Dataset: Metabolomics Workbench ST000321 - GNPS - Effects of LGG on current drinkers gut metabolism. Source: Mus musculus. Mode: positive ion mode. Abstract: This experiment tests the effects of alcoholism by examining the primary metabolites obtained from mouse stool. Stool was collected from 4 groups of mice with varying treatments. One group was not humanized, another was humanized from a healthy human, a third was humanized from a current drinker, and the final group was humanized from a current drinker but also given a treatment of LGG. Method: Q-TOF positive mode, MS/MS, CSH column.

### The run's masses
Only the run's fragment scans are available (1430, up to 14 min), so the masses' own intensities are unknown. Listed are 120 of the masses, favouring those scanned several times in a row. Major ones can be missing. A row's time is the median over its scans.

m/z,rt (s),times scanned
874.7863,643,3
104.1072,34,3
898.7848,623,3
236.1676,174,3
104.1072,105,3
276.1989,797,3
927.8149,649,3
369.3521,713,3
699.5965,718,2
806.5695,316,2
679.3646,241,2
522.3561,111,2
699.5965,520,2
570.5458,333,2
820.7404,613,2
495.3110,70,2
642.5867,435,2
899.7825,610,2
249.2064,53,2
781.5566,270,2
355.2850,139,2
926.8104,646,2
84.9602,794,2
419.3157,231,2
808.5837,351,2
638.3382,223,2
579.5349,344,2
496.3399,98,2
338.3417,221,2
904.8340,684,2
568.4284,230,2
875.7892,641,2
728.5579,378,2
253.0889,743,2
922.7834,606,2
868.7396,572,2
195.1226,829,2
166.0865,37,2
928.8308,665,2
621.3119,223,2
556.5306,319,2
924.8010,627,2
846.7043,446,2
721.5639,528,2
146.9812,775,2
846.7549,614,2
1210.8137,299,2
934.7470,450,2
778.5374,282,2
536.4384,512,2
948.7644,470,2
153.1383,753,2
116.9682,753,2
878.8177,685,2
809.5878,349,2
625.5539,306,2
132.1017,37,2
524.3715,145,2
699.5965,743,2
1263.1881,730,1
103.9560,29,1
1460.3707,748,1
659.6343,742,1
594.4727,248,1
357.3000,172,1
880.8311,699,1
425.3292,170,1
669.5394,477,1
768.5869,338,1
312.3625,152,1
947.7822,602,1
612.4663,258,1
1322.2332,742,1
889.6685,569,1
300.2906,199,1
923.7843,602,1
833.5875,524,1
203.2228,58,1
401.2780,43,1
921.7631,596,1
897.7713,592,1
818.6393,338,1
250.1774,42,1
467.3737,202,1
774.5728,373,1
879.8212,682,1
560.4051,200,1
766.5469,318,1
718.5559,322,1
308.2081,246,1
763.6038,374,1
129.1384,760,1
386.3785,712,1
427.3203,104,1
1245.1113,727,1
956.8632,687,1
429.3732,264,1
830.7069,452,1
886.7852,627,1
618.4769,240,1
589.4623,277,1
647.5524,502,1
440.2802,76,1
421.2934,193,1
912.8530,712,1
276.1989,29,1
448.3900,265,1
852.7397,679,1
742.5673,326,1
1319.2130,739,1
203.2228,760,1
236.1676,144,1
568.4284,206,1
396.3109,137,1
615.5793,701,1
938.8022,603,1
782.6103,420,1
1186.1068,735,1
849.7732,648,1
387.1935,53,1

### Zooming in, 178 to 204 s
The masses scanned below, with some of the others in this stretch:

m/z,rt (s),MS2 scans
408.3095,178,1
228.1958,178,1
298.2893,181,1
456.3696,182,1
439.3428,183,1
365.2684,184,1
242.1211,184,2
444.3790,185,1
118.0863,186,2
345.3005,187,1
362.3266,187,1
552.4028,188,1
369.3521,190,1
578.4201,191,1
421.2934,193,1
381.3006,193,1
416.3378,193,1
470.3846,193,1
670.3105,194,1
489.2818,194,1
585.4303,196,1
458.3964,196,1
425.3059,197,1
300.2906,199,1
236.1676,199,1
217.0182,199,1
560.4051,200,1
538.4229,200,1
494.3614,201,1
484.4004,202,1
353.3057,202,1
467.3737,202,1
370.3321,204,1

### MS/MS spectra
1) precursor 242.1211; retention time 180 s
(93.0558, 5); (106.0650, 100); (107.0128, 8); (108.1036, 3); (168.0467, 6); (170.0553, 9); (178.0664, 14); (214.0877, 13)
Ion formula probably C12H20NO2S+. This scan alone may not settle the call.
Annotated peaks: 214.0877 = C10H16NO2S+ (C2H4 lost) | 168.0467 = C8H10NOS+ (C4H10O lost) | 106.0650 = C7H8N+ (C5H12O2S lost)

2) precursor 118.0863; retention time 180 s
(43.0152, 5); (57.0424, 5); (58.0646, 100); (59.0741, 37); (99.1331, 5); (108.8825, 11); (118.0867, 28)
Composition C5H12NO2+; not identified further.
Annotated peaks: 118.0867 = C5H12NO2+ precursor | 58.0646 = C3H8N+ (C2H4O2 lost)

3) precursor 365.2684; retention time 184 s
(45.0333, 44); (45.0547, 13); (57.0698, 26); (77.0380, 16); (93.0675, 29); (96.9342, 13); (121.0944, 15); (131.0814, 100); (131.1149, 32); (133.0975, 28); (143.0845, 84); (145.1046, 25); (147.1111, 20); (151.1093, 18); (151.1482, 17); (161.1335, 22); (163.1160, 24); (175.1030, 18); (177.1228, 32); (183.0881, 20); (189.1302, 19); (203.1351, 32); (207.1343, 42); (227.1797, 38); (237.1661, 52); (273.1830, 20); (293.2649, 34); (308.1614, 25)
Ion formula probably C22H37O4+. Some main peaks are unassigned, so the spectrum may be mixed.

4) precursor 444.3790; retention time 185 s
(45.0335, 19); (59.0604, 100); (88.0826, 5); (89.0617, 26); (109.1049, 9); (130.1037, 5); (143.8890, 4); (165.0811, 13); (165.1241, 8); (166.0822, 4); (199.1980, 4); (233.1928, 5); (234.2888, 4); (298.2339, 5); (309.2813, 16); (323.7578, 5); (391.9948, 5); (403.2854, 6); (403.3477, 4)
Low-mass fragments fit 59.0604 C2H7N2+, 45.0335 C2H5O+. Formula: undetermined. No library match.

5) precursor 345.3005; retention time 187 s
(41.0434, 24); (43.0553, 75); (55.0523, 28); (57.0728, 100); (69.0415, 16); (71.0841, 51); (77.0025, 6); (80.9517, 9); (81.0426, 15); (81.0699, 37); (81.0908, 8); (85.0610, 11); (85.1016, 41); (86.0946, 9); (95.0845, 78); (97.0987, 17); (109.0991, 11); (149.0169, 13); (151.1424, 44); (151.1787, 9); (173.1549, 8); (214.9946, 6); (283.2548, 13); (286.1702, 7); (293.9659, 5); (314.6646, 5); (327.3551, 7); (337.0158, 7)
Composition C20H41O4+; not identified further. Some main peaks are unassigned, so the spectrum may be mixed.

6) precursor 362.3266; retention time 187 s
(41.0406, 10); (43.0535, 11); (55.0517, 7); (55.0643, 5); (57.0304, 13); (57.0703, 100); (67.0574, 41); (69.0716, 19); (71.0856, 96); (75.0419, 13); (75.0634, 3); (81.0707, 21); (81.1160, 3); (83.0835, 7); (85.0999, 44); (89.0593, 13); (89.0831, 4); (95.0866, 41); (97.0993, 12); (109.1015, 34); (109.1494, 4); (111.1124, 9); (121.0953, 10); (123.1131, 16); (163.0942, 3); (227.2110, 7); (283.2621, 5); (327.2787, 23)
Composition C20H44NO4+; not identified further. This ion alone may not settle the call.
Annotated peaks: 283.2621 = C18H35O2+ | 109.1015 = C8H13+ | 85.0999 = C6H13+ | 71.0856 = C5H11+ | 57.0703 = C4H9+ | 43.0535 = C3H7+

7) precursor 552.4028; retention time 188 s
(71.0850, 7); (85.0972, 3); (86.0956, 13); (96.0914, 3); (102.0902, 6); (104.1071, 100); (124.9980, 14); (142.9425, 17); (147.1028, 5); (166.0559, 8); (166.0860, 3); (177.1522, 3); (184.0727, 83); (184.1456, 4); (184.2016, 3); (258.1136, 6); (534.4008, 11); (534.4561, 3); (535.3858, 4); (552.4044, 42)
Lipid: LPC 20:0 (C28H58NO7P, [M+H]+). Branching and the place of the chain on the backbone are not determined.
Annotated peaks: 552.4044 = C28H59NO7P+ precursor | 184.0727 = C5H15NO4P+ | 104.1071 = C5H14NO+ | 102.0902 = C5H12NO+ | 86.0956 = C5H12N+ | 71.0850 = C5H11+

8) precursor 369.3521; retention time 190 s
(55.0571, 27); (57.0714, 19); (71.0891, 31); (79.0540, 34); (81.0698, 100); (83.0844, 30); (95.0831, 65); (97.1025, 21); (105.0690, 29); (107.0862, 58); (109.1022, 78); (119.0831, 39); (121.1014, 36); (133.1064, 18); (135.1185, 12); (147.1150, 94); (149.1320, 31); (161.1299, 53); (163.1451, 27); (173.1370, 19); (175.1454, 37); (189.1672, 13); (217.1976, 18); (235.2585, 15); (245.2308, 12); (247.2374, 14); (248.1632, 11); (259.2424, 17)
Composition C27H45+; not identified further. This scan alone may not settle the call. Some main peaks are unassigned, so the spectrum may be mixed.

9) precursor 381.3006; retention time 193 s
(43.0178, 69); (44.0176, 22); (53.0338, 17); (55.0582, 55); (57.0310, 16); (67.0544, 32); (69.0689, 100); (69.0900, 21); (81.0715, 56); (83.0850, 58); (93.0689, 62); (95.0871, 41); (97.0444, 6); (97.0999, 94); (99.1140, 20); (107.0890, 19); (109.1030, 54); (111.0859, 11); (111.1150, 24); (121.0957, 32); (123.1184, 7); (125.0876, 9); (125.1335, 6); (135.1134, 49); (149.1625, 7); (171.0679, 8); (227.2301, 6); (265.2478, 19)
Composition C23H41O4+; not identified further. This scan alone may not settle the call. Some main peaks are unassigned, so the spectrum may be mixed.

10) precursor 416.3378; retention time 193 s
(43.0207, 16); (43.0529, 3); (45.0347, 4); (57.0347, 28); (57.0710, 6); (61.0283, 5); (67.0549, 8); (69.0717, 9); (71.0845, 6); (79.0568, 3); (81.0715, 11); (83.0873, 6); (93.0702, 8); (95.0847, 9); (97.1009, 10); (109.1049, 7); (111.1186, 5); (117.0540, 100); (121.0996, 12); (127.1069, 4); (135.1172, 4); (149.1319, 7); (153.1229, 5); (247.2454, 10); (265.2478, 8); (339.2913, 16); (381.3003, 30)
Low-mass fragments fit 149.1319 C11H17+, 117.0540 C5H9O3+, 97.1009 C7H13+, 95.0847 C7H11+. Formula: undetermined. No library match.

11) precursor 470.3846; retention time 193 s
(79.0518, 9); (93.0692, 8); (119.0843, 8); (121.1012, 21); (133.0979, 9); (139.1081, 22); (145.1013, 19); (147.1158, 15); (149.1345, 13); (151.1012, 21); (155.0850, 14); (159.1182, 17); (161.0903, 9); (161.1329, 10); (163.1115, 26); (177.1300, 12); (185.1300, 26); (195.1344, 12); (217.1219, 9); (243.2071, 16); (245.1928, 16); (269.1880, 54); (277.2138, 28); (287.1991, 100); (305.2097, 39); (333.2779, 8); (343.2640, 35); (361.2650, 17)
Ion formula probably C27H52NO5+. Some main peaks are unassigned, so the spectrum may be mixed.

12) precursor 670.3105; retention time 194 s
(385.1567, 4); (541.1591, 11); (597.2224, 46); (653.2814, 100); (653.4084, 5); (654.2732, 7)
Losses from the precursor: NH3 to 653.2814. Formula candidates: C38H44N3O8+ 0.13. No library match.

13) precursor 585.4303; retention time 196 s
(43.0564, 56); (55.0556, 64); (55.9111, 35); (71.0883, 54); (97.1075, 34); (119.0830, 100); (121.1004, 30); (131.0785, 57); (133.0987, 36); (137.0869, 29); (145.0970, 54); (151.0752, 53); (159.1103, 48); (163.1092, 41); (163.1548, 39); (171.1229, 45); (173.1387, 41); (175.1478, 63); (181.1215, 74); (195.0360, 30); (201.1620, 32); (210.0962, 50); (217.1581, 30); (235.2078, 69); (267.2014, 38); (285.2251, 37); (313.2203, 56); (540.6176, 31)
Ion formula probably C40H57O3+. Some main peaks are unassigned, so the spectrum may be mixed.

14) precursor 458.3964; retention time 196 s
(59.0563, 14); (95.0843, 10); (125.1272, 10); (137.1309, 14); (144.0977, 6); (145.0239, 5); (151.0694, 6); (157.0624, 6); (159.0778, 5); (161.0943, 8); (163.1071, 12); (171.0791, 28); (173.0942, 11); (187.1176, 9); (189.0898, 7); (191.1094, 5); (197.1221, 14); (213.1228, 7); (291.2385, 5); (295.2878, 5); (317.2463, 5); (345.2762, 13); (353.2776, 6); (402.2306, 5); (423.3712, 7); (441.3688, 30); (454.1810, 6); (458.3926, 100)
Low-mass fragments fit 163.1071 C6H15N2O3+. Formula: undetermined. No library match.

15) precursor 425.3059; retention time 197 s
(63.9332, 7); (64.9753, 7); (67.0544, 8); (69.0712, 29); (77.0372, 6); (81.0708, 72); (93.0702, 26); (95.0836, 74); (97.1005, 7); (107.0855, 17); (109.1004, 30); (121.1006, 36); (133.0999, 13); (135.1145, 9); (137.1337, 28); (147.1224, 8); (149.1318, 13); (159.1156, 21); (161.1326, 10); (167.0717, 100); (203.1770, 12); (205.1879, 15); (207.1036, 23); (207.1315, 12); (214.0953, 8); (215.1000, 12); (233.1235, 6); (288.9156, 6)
Low-mass fragments fit 159.1156 C12H15+, 149.1318 C11H17+, 121.1006 C9H13+, 109.1004 C8H13+, 107.0855 C8H11+, 97.1005 C7H13+, 67.0544 C5H7+. Formula: undetermined. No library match.

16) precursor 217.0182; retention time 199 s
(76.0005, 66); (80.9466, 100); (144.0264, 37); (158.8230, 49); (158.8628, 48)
Likely inorganic or metal-containing ion.

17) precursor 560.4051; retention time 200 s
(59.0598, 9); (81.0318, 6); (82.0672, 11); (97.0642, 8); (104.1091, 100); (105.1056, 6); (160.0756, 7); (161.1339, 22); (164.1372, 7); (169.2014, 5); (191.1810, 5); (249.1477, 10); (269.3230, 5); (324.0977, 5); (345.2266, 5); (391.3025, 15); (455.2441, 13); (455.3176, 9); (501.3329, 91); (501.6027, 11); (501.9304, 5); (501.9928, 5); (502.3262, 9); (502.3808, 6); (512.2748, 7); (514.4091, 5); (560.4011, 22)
Ion formula probably C28H60NNaO6P+.

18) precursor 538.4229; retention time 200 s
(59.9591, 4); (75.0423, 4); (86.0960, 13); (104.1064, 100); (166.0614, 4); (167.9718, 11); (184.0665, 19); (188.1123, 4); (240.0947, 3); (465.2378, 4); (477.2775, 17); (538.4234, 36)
Tentatively the lipid LPC O-20:0 (C28H60NO6P, [M+H]+). This scan alone may not settle the call.
Annotated peaks: 538.4234 = C28H61NO6P+ precursor | 166.0614 = C5H13NO3P+ | 104.1064 = C5H14NO+ | 86.0960 = C5H12N+

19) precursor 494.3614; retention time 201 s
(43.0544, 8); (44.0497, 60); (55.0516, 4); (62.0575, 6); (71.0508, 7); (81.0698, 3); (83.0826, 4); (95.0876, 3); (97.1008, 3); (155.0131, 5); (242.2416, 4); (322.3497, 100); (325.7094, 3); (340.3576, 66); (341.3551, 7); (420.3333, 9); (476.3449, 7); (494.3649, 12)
Composition C25H53NO6P+; not identified further.

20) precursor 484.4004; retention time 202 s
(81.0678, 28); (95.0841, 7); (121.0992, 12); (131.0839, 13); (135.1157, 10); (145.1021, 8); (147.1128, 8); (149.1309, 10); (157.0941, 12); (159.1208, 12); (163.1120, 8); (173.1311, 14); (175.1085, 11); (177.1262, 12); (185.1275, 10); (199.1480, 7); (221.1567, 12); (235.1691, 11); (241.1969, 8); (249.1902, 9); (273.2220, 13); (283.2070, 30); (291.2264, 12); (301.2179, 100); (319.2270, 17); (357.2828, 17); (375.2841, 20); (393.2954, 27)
Low-mass fragments fit 173.1311 C13H17+, 135.1157 C10H15+. Formula: undetermined. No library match.

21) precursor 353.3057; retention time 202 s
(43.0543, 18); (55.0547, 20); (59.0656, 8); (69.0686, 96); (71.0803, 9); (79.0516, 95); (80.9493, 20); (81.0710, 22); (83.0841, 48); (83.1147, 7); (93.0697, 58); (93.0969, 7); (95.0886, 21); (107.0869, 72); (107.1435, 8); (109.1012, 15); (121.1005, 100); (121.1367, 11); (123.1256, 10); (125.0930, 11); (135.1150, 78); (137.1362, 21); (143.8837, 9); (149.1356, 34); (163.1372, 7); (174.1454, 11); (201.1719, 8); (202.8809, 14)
Composition C22H41O3+; not identified further.

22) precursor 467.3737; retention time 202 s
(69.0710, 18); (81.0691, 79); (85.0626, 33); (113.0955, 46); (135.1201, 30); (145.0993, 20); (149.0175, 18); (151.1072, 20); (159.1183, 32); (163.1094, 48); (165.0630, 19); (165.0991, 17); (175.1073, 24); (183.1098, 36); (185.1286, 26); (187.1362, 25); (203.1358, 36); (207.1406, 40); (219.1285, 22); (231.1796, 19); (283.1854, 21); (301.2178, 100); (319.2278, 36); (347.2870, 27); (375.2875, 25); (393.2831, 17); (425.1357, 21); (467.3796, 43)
Low-mass fragments fit 151.1072 C5H15N2O3+, 113.0955 C7H13O+, 81.0691 C6H9+. Formula: undetermined. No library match.

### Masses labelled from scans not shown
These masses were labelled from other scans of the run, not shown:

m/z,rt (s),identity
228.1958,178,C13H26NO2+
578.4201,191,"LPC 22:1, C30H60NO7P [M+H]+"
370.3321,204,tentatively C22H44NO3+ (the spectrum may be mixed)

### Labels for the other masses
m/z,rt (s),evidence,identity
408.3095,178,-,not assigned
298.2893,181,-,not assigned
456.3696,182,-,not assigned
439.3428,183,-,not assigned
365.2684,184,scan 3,tentatively C22H37O4+ (the spectrum may be mixed)
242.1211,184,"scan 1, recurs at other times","tentatively C12H20NO2S+ (perhaps background, or a peak's tail)"
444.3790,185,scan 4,not assigned
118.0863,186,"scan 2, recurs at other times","C5H12NO2+ (perhaps background, or a peak's tail)"
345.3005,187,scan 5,probably C20H41O4+ (the spectrum may be mixed)
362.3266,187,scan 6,probably C20H44NO4+
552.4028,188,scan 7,"LPC 20:0, C28H58NO7P [M+H]+"
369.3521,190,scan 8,probably C27H45+ (the spectrum may be mixed)
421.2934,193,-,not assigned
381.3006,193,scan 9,probably C23H41O4+ (the spectrum may be mixed)
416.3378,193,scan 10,not assigned
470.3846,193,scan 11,tentatively C27H52NO5+ (the spectrum may be mixed)
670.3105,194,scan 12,not assigned
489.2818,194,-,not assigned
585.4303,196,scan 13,tentatively C40H57O3+ (the spectrum may be mixed)
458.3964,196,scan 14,not assigned
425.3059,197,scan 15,not assigned
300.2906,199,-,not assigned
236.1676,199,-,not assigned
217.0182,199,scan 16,probably an inorganic or metal-containing ion
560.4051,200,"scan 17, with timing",probably [M+Na]+ of the molecule that gives 538.4229 (tentatively LPC O-20:0)
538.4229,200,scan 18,"tentatively LPC O-20:0, C28H60NO6P [M+H]+"
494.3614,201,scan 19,probably C25H53NO6P+
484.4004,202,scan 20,not assigned
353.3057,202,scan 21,probably C22H41O3+
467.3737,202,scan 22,not assigned

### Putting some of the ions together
- At 200 s, 2 masses probably come from one molecule, tentatively LPC O-20:0 (C28H60NO6P): 538.4229 [M+H]+ and 560.4051 [M+Na]+.